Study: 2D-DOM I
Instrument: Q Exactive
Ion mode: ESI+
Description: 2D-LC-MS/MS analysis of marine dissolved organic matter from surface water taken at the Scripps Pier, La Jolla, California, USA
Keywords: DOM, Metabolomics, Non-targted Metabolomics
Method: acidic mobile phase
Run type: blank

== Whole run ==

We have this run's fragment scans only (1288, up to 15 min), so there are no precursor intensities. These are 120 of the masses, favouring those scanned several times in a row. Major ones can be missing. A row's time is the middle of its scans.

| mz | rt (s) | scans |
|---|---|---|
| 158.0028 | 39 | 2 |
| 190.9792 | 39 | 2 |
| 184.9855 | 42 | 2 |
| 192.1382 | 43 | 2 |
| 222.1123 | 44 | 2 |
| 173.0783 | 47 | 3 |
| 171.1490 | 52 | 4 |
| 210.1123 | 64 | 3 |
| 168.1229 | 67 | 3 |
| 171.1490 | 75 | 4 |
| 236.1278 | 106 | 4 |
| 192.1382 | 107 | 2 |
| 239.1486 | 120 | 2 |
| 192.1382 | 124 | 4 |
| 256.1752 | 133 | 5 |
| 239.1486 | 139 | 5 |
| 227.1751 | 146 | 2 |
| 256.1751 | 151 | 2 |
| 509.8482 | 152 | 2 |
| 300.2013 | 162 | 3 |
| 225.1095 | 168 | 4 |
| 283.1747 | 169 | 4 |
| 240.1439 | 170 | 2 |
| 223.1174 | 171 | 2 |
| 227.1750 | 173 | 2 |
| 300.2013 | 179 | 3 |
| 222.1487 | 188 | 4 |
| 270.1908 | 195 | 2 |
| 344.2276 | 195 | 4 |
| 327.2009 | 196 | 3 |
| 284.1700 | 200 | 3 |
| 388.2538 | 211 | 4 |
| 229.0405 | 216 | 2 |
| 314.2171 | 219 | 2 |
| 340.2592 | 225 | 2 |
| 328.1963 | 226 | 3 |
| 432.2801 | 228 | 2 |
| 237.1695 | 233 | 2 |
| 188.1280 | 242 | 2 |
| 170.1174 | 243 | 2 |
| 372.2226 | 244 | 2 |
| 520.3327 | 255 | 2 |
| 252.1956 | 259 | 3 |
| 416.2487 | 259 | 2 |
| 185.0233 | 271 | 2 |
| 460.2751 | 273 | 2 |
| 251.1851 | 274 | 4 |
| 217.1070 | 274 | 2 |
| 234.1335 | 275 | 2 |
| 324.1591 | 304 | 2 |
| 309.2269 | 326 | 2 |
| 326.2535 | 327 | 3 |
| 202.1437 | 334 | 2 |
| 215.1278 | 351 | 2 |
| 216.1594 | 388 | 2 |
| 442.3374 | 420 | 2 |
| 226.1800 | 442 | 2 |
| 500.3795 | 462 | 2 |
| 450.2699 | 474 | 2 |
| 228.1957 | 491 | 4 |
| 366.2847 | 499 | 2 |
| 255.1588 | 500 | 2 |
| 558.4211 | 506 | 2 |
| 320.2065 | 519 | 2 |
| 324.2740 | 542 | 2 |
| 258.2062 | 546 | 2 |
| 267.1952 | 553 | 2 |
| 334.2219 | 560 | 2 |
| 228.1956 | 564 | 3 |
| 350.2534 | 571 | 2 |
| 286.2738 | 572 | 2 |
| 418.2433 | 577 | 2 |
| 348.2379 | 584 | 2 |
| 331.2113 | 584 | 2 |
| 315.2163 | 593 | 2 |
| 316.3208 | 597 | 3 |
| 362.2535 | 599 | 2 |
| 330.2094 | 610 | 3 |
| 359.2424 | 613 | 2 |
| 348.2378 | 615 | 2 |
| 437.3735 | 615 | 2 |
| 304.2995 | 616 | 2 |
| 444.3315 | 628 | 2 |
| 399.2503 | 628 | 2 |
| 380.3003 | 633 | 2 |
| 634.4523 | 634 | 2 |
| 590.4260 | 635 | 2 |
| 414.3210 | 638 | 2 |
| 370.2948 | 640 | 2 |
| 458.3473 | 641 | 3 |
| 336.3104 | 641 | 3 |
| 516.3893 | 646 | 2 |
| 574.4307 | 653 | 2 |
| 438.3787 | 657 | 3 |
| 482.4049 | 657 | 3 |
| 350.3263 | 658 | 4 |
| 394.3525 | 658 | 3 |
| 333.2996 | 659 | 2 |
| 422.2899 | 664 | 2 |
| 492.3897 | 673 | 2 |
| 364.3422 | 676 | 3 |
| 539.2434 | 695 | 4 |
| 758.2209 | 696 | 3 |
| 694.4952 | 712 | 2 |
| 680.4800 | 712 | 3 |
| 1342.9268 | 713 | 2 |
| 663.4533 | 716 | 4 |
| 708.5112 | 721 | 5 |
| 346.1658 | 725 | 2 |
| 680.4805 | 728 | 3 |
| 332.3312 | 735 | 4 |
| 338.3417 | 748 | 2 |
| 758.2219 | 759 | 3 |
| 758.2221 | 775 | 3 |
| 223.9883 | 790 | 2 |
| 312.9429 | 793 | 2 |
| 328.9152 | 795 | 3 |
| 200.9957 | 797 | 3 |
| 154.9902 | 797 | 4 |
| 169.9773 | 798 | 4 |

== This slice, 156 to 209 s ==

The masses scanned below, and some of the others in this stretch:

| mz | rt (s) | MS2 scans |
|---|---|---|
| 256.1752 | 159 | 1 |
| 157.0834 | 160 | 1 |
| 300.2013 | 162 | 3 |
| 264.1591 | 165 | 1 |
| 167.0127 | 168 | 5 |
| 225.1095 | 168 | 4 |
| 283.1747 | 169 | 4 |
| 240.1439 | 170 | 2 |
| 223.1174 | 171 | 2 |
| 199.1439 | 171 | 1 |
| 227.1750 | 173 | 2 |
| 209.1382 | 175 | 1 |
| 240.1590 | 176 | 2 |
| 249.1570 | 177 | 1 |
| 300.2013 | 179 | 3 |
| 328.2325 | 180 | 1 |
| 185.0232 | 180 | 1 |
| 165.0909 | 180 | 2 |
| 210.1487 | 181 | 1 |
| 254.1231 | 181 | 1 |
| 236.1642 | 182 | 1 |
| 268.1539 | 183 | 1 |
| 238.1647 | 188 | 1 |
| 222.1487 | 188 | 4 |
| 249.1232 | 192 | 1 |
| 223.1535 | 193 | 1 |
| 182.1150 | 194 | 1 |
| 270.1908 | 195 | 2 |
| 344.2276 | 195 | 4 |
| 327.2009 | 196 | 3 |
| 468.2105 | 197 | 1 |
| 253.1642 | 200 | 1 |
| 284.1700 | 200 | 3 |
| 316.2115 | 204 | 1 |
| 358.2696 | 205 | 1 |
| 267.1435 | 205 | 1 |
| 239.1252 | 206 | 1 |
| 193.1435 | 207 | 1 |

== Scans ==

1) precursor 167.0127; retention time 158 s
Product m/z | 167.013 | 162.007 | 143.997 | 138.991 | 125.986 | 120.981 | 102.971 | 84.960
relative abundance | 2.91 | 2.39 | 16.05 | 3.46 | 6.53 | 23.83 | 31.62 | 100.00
Likely inorganic or metal-containing ion.

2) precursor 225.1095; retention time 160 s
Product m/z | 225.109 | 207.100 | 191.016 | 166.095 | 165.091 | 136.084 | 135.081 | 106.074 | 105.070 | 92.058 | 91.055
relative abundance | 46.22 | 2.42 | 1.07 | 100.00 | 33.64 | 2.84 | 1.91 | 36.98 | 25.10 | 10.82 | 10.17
Tentative composition C10H18NaO4+. The call may need more than this one scan.

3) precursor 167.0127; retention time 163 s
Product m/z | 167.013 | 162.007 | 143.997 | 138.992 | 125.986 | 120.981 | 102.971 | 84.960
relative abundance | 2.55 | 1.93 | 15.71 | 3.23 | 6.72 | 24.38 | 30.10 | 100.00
Likely inorganic or metal-containing ion.

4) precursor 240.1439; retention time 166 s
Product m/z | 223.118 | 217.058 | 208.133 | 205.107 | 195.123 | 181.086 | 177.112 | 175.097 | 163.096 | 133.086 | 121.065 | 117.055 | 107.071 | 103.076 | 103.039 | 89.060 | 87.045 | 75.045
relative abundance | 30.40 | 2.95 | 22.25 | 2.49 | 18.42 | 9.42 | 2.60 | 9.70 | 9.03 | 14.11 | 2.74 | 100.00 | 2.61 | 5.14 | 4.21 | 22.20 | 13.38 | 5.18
The ion is C9H22NO6+. Class: Carboxylic acids and derivatives.
Assigned peaks:
- 75.045 = C3H7O2+ (loss of C6H15NO4)
- 87.045 = C4H7O2+
- 89.060 = C4H9O2+ (loss of C5H13NO4)
- 103.039 = C4H7O3+
- 103.076 = C5H11O2+ (loss of C4H11NO4)
- 117.055 = C5H9O3+
- 133.086 = C6H13O3+ (loss of C3H9NO3)
- 163.096 = C7H15O4+ (loss of C2H7NO2)
- 175.097 = C8H15O4+
- 195.123 = C8H19O5+ (loss of CH3NO)
- 223.118 = C9H19O6+ (loss of NH3)

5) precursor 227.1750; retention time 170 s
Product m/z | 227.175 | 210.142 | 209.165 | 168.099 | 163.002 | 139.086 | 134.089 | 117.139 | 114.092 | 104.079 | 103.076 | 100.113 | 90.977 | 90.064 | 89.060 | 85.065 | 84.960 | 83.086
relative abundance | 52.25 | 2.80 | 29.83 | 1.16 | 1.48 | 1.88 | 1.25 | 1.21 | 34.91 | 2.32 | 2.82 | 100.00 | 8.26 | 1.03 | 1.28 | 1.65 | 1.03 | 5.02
The ion is C12H23N2O2+.
Assigned peaks:
- 83.086 = C6H11+ (loss of C6H12N2O2)
- 100.113 = C6H14N+ (loss of C6H9NO2)
- 114.092 = C6H12NO+ (loss of C6H11NO)
- 209.165 = C12H21N2O+ (loss of H2O)
- 227.175 = C12H23N2O2+ precursor

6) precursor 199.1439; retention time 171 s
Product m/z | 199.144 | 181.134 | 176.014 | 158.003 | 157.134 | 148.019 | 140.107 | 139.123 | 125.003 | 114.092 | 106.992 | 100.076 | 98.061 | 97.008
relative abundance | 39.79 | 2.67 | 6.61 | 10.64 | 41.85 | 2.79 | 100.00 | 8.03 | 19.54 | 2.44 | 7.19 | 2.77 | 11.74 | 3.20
The ion is C10H19N2O2+.
Assigned peaks:
- 98.061 = C5H8NO+ (loss of C5H11NO)
- 139.123 = C8H15N2+ (loss of C2H4O2)
- 140.107 = C8H14NO+ (loss of C2H5NO)
- 157.134 = C8H17N2O+ (loss of C2H2O)
- 199.144 = C10H19N2O2+ precursor

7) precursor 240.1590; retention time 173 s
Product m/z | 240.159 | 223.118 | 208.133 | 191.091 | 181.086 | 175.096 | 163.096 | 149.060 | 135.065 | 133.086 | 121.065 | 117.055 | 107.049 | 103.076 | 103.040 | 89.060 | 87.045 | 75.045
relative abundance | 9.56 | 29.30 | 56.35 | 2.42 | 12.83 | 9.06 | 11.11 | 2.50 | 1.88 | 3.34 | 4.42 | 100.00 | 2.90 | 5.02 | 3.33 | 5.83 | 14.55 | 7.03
Tentative composition C13H22NO3+.
Assigned peaks:
- 75.045 = C3H7O2+ (loss of C10H15NO)
- 87.045 = C4H7O2+ (loss of C9H15NO)
- 103.076 = C5H11O2+ (loss of C8H11NO)
- 117.055 = C5H9O3+ (loss of C8H13N)
- 121.065 = C8H9O+ (loss of C5H13NO2)
- 181.086 = C10H13O3+ (loss of C3H9N)
- 208.133 = C12H18NO2+ (loss of CH4O)
- 240.159 = C13H22NO3+ precursor

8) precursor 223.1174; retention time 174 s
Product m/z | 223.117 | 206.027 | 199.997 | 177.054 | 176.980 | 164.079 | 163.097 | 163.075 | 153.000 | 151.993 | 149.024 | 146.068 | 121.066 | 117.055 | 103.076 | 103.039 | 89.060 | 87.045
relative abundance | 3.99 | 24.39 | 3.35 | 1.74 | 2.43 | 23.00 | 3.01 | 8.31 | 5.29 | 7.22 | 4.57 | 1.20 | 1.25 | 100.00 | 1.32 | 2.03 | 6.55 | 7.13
Ion C9H19O6+, likely [M+H]+ of C9H18O6; structure open.
Possible structures for C9H18O6 [M+H]+ (probability):
- 13% 2-[2-(2-hydroxyethoxy)ethoxy]ethyl 2-methoxyacetate, COCC(=O)OCCOCCOCCO
- 10% methyl 2-[2-[2-(2-hydroxyethoxy)ethoxy]ethoxy]acetate, COC(=O)COCCOCCOCCO
- 77% not listed
Assigned peaks:
- 87.045 = C4H7O2+ (loss of C5H12O4)
- 89.060 = C4H9O2+ (loss of C5H10O4)
- 117.055 = C5H9O3+ (loss of C4H10O3)
- 223.117 = C9H19O6+ precursor

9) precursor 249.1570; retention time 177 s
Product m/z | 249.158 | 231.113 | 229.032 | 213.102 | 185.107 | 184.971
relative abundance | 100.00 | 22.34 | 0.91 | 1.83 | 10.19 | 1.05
Tentative composition C12H22N2NaO2+. Another ion of the same compound would help confirm this.

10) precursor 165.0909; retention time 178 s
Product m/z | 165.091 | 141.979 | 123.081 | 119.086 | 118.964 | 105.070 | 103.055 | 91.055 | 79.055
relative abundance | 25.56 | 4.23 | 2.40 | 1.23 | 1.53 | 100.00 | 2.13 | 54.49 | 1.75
The ion is C10H13O2+.
Assigned peaks:
- 91.055 = C7H7+ (loss of C3H6O2)
- 105.070 = C8H9+ (loss of C2H4O2)
- 165.091 = C10H13O2+ precursor

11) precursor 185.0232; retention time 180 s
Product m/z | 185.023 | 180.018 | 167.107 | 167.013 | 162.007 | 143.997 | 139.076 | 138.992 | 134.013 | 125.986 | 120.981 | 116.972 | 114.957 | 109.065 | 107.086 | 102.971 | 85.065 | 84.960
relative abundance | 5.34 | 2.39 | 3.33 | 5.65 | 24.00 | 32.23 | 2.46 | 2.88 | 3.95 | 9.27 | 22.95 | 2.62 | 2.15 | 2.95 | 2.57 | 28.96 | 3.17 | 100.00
Probably not a sample metabolite as such: calcium adduct ion, CaC5H9N2O3+.

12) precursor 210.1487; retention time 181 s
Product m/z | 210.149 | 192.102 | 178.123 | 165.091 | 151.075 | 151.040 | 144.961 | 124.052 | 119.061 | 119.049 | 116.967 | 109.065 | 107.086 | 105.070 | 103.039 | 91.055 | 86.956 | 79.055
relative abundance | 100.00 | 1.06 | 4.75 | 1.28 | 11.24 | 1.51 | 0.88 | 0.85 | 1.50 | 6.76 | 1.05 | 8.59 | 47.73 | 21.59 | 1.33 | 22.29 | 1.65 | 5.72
The ion is C12H20NO2+.
Assigned peaks:
- 79.055 = C6H7+ (loss of C6H13NO2)
- 91.055 = C7H7+ (loss of C5H13NO2)
- 105.070 = C8H9+ (loss of C4H11NO2)
- 107.086 = C8H11+ (loss of C4H9NO2)
- 109.065 = C7H9O+ (loss of C5H11NO)
- 151.075 = C9H11O2+ (loss of C3H9N)
- 178.123 = C11H16NO+ (loss of CH4O)
- 210.149 = C12H20NO2+ precursor

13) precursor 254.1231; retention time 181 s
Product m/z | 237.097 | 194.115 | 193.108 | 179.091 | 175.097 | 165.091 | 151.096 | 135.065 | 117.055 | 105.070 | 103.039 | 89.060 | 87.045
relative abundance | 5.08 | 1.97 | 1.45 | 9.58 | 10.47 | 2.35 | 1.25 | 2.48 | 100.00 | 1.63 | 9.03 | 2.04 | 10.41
Ion C9H20NO7+, likely [M+NH4]+ of C9H16O7; structure open. Class: Carboxylic acids and derivatives.
Assigned peaks:
- 87.045 = C4H7O2+ (loss of C5H13NO5)
- 103.039 = C4H7O3+ (loss of C5H13NO4)
- 117.055 = C5H9O3+ (loss of C4H11NO4)
- 175.097 = C8H15O4+ (loss of CH5NO3)
- 179.091 = C7H15O5+ (loss of C2H5NO2)
- 237.097 = C9H17O7+ (loss of NH3)

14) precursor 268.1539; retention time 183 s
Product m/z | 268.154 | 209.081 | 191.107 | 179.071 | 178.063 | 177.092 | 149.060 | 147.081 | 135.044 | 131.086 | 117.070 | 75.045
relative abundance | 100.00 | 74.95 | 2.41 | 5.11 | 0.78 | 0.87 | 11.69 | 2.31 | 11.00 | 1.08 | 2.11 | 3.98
Tentative composition C14H22NO4+.
Assigned peaks:
- 75.045 = C3H7O2+ (loss of C11H15NO2)
- 135.044 = C8H7O2+ (loss of C6H15NO2)
- 149.060 = C9H9O2+ (loss of C5H13NO2)
- 179.071 = C10H11O3+ (loss of C4H11NO)
- 209.081 = C11H13O4+ (loss of C3H9N)
- 268.154 = C14H22NO4+ precursor

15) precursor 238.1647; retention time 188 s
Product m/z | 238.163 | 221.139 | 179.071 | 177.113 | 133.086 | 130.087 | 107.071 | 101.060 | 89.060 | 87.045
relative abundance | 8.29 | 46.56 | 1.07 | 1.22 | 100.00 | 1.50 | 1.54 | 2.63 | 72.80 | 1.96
The ion is C10H24NO5+. Class: Organooxygen compounds.
Assigned peaks:
- 89.060 = C4H9O2+ (loss of C6H15NO3)
- 133.086 = C6H13O3+ (loss of C4H11NO2)
- 221.139 = C10H21O5+ (loss of NH3)
- 238.163 = C10H24NO5+ precursor

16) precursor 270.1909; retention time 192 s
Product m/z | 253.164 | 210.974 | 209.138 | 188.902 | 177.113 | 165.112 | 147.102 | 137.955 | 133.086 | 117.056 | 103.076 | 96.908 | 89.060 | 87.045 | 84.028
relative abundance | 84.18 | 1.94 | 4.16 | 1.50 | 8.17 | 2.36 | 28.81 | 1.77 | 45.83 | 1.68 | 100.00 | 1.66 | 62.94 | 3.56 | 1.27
Best structure, with high confidence: 2,5,8,11,14-Pentaoxahexadecan-16-ol, COCCOCCOCCOCCOCCO (C11H24O6, [M+NH4]+). Class: Organooxygen compounds.
Possible structures for C11H24O6 [M+NH4]+ (probability):
- 95% 2,5,8,11,14-Pentaoxahexadecan-16-ol, COCCOCCOCCOCCOCCO
- 5% not listed
Assigned peaks:
- 89.060 = C4H9O2+
- 103.076 = C5H11O2+
- 133.086 = C6H13O3+
- 147.102 = C7H15O3+
- 177.113 = C8H17O4+
- 209.138 = C9H21O5+ (loss of C2H7NO)
- 253.164 = C11H25O6+ (loss of NH3)

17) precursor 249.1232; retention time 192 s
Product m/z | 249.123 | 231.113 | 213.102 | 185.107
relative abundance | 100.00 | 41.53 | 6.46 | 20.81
Ion C13H17N2O3+, likely [M+H]+ of C13H16N2O3; structure open.
Assigned peaks:
- 185.107 = C12H13N2+ (loss of CH2O2 + H2O)
- 213.102 = C13H13N2O+ (loss of 2 H2O)
- 231.113 = C13H15N2O2+ (loss of H2O)
- 249.123 = C13H17N2O3+ precursor

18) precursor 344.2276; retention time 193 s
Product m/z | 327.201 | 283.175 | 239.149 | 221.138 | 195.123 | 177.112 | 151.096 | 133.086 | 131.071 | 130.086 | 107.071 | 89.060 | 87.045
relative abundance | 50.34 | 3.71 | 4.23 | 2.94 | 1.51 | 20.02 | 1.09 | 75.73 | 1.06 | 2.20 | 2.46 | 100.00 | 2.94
Best structure, with high confidence: heptaethylene glycol, OCCOCCOCCOCCOCCOCCOCCO (C14H30O8, [M+NH4]+). Class: Organooxygen compounds.
Possible structures for C14H30O8 [M+NH4]+ (probability):
- 96% heptaethylene glycol, OCCOCCOCCOCCOCCOCCOCCO
- 4% not listed
Assigned peaks:
- 89.060 = C4H9O2+
- 133.086 = C6H13O3+
- 177.112 = C8H17O4+
- 239.149 = C10H23O6+ (loss of C4H11NO2)
- 327.201 = C14H31O8+ (loss of NH3)

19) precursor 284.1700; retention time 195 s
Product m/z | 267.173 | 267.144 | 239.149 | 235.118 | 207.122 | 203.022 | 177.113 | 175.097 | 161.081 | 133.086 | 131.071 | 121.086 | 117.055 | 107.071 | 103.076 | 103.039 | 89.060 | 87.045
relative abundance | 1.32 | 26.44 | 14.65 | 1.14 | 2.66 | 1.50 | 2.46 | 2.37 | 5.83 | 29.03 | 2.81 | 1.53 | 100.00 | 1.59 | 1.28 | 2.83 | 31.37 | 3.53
Tentatively COC(=O)COCCOCCOCCOCCO (C11H22O7, [M+NH4]+). Class: Carboxylic acids and derivatives.
Possible structures for C11H22O7 [M+NH4]+ (probability):
- 69% COC(=O)COCCOCCOCCOCCO
- 31% not listed
Assigned peaks:
- 89.060 = C4H9O2+ (loss of C7H17NO5)
- 117.055 = C5H9O3+
- 133.086 = C6H13O3+ (loss of C5H13NO4)
- 239.149 = C10H23O6+ (loss of CH3NO)
- 267.144 = C11H23O7+ (loss of NH3)

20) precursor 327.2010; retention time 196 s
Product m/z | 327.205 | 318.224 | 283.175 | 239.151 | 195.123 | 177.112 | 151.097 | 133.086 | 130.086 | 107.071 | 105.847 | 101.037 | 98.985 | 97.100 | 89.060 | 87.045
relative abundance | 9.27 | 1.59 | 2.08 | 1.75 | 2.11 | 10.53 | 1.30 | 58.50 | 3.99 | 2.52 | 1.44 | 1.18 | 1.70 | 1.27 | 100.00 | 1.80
Appears at about the same time as scan 18, and together they fit one molecule, C14H30O8, as [M+NH4]+ there and [M+H]+ here. Best structure, with high confidence: heptaethylene glycol, OCCOCCOCCOCCOCCOCCOCCO (C14H30O8, [M+H]+).
Possible structures for C14H30O8 [M+H]+ (probability):
- 98% heptaethylene glycol, OCCOCCOCCOCCOCCOCCOCCO
- 2% not listed
Assigned peaks:
- 89.060 = C4H9O2+
- 133.086 = C6H13O3+ (loss of C8H18O5)
- 177.112 = C8H17O4+ (loss of C6H14O4)
- 327.205 = C14H31O8+ precursor

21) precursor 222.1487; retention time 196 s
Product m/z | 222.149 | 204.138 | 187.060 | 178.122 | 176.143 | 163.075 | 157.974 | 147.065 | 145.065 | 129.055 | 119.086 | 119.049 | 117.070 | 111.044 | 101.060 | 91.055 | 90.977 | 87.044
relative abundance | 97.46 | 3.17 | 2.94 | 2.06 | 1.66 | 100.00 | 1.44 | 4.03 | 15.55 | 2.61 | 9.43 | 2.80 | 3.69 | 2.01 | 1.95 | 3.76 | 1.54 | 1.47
The ion is C13H20NO2+.
Assigned peaks:
- 119.086 = C9H11+ (loss of C4H9NO2)
- 145.065 = C10H9O+
- 163.075 = C10H11O2+ (loss of C3H9N)
- 222.149 = C13H20NO2+ precursor

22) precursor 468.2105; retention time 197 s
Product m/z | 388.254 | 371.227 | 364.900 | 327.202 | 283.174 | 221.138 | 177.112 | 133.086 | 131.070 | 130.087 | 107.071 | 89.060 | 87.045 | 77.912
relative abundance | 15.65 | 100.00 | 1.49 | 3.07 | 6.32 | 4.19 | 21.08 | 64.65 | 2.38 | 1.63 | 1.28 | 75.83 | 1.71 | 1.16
Tentatively O=S(=O)(O)OCCOCCOCCOCCOCCOCCOCCOCCO (C16H34O12S, [M+NH4]+). Class: Organic sulfuric acids and derivatives.
Possible structures for C16H34O12S [M+NH4]+ (probability):
- 66% O=S(=O)(O)OCCOCCOCCOCCOCCOCCOCCOCCO
- 34% not listed
Assigned peaks:
- 89.060 = C4H9O2+
- 133.086 = C6H13O3+
- 177.112 = C8H17O4+
- 221.138 = C10H21O5+
- 371.227 = C16H35O9+ (loss of H3NO3S)

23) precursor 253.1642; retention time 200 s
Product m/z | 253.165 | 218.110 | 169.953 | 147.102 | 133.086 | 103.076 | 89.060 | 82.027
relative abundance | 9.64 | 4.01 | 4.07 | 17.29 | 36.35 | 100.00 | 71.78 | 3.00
Comes out with scan 16, and the two masses fit one molecule, C11H24O6, as [M+NH4]+ there and [M+H]+ here. That would make the ion C11H25O6+.
Assigned peaks:
- 89.060 = C4H9O2+ (loss of C7H16O4)
- 103.076 = C5H11O2+ (loss of C6H14O4)
- 133.086 = C6H13O3+ (loss of C5H12O3)
- 147.102 = C7H15O3+ (loss of C4H10O3)
- 253.165 = C11H25O6+ precursor

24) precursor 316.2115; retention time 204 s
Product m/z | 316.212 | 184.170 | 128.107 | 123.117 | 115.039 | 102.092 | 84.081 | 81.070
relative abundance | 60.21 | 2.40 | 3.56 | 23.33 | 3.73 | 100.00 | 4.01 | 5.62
Ion C16H30NO5+, likely [M+H]+ of C16H29NO5; structure open. Class: Fatty Acyls.
Possible structures for C16H29NO5 [M+H]+ (probability):
- 11% COC(=O)CCC(=O)OCCN1C(C)(C)CC(O)CC1(C)C
- 3% CC1(C)CC(OC(=O)CCCC(=O)O)CC(C)(C)N1CCO (in silico)
- 3% COC(=O)CCC(=O)OC1CC(C)(C)N(CCO)C(C)(C)C1 (in silico)
- 83% not listed
Assigned peaks:
- 81.070 = C6H9+
- 84.081 = C5H10N+
- 102.092 = C5H12NO+
- 123.117 = C9H15+ (loss of C7H15NO5)
- 316.212 = C16H30NO5+ precursor

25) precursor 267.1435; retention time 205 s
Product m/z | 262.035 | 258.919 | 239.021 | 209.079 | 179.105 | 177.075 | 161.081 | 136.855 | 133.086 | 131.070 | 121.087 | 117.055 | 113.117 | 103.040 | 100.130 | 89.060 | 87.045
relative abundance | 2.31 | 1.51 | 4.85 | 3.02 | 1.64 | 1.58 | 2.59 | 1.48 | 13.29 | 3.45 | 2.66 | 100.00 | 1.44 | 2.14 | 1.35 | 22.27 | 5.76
Appears at about the same time as scan 19, and together they fit one molecule, C11H22O7, as [M+NH4]+ there and [M+H]+ here. That would make the ion C11H23O7+.
Possible structures for C11H22O7 [M+H]+ (probability):
- 37% COC(=O)COCCOCCOCCOCCO
- 63% not listed
Assigned peaks:
- 87.045 = C4H7O2+ (loss of C7H16O5)
- 89.060 = C4H9O2+ (loss of C7H14O5)
- 117.055 = C5H9O3+ (loss of C6H14O4)
- 133.086 = C6H13O3+ (loss of C5H10O4)

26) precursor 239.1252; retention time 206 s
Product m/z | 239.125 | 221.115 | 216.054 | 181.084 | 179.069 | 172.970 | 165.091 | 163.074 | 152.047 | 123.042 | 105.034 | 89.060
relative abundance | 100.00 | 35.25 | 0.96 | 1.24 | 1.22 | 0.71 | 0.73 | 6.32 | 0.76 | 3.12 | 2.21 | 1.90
Ion C11H20NaO4+, likely [M+Na]+ of C11H20O4; structure open.
Assigned peaks:
- 89.060 = C4H9O2+ (loss of C7H11NaO2)
- 105.034 = C7H5O+
- 123.042 = C5H8NaO2+ (loss of C6H12O2)
- 163.074 = C8H12NaO2+ (loss of C3H8O2)
- 221.115 = C11H18NaO3+ (loss of H2O)
- 239.125 = C11H20NaO4+ precursor

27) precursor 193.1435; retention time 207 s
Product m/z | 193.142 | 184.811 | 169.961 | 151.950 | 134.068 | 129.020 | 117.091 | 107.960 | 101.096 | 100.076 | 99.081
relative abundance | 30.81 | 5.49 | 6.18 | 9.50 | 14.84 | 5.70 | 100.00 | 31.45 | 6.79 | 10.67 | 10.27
Ion C9H21O4+, likely [M+H]+ of C9H20O4; structure open. Class: Organooxygen compounds.
Assigned peaks:
- 99.081 = C6H11O+
- 101.096 = C6H13O+ (loss of C3H8O3)
- 117.091 = C6H13O2+ (loss of C3H8O2)
- 193.142 = C9H21O4+ precursor

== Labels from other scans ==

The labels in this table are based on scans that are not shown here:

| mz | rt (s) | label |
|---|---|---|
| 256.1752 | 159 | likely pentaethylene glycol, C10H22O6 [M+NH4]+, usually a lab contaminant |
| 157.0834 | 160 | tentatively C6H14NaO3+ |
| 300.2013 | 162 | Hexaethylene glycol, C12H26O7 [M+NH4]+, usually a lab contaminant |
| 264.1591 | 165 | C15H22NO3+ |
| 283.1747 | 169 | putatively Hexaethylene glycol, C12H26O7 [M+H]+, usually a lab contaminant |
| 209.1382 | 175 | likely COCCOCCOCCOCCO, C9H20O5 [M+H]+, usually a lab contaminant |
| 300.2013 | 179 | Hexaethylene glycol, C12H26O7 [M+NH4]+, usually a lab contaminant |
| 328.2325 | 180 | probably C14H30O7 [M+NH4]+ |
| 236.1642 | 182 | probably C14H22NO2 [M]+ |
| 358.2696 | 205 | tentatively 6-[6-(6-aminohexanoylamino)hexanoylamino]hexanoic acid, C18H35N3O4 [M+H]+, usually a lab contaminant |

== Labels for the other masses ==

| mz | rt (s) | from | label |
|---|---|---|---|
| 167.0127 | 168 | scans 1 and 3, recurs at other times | probably an inorganic or metal-containing ion (perhaps background, or a peak's tail) |
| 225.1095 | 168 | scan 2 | tentatively C10H18NaO4+ |
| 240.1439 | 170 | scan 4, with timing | probably [M+NH4]+ of the molecule that gives 223.1174 (C9H18O6) |
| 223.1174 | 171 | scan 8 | probably C9H18O6 [M+H]+ |
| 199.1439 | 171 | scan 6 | C10H19N2O2+ |
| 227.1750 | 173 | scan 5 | C12H23N2O2+ |
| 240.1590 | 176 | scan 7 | tentatively C13H22NO3+ |
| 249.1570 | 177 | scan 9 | tentatively C12H22N2NaO2+ |
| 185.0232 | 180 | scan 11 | probably a calcium adduct ion |
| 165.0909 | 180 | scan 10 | C10H13O2+ |
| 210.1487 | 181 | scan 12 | C12H20NO2+ |
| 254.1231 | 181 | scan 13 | probably C9H16O7 [M+NH4]+ |
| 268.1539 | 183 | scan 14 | tentatively C14H22NO4+ |
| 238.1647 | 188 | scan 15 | C10H24NO5+ |
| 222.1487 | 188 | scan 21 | C13H20NO2+ |
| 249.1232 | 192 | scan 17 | probably C13H16N2O3 [M+H]+ |
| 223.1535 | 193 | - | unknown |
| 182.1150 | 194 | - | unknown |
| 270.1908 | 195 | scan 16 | 2,5,8,11,14-Pentaoxahexadecan-16-ol, C11H24O6 [M+NH4]+, usually a lab contaminant |
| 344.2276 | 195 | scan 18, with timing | probably [M+NH4]+ of the molecule that gives 327.2009 (heptaethylene glycol), usually a lab contaminant |
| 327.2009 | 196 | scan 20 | heptaethylene glycol, C14H30O8 [M+H]+, usually a lab contaminant |
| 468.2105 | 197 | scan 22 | tentatively O=S(=O)(O)OCCOCCOCCOCCOCCOCCOCCOCCO, C16H34O12S [M+NH4]+, usually a lab contaminant |
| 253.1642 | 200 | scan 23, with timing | probably [M+H]+ of the molecule that gives 270.1908 (2,5,8,11,14-Pentaoxahexadecan-16-ol), usually a lab contaminant |
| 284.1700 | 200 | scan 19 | tentatively COC(=O)COCCOCCOCCOCCO, C11H22O7 [M+NH4]+, usually a lab contaminant |
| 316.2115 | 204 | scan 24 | probably C16H29NO5 [M+H]+ |
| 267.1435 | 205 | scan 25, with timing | probably [M+H]+ of the molecule that gives 284.1700 (tentatively COC(=O)COCCOCCOCCOCCO), usually a lab contaminant |
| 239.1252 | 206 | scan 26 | probably C11H20O4 [M+Na]+ |
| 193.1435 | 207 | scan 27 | probably C9H20O4 [M+H]+ |

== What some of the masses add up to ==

- At 171 s, 2 masses probably come from one molecule, C9H18O6: 223.1174 [M+H]+ and 240.1439 [M+NH4]+.
- At 195 s, 2 masses probably come from one molecule, 2,5,8,11,14-Pentaoxahexadecan-16-ol (C11H24O6), usually a lab contaminant: 270.1908 [M+NH4]+ and 253.1642 [M+H]+.
- At 196 s, 2 masses probably come from one molecule, heptaethylene glycol (C14H30O8), usually a lab contaminant: 327.2009 [M+H]+ and 344.2276 [M+NH4]+.
- At 200 s, 2 masses probably come from one molecule, tentatively COC(=O)COCCOCCOCCOCCO (C11H22O7), usually a lab contaminant: 284.1700 [M+NH4]+ and 267.1435 [M+H]+.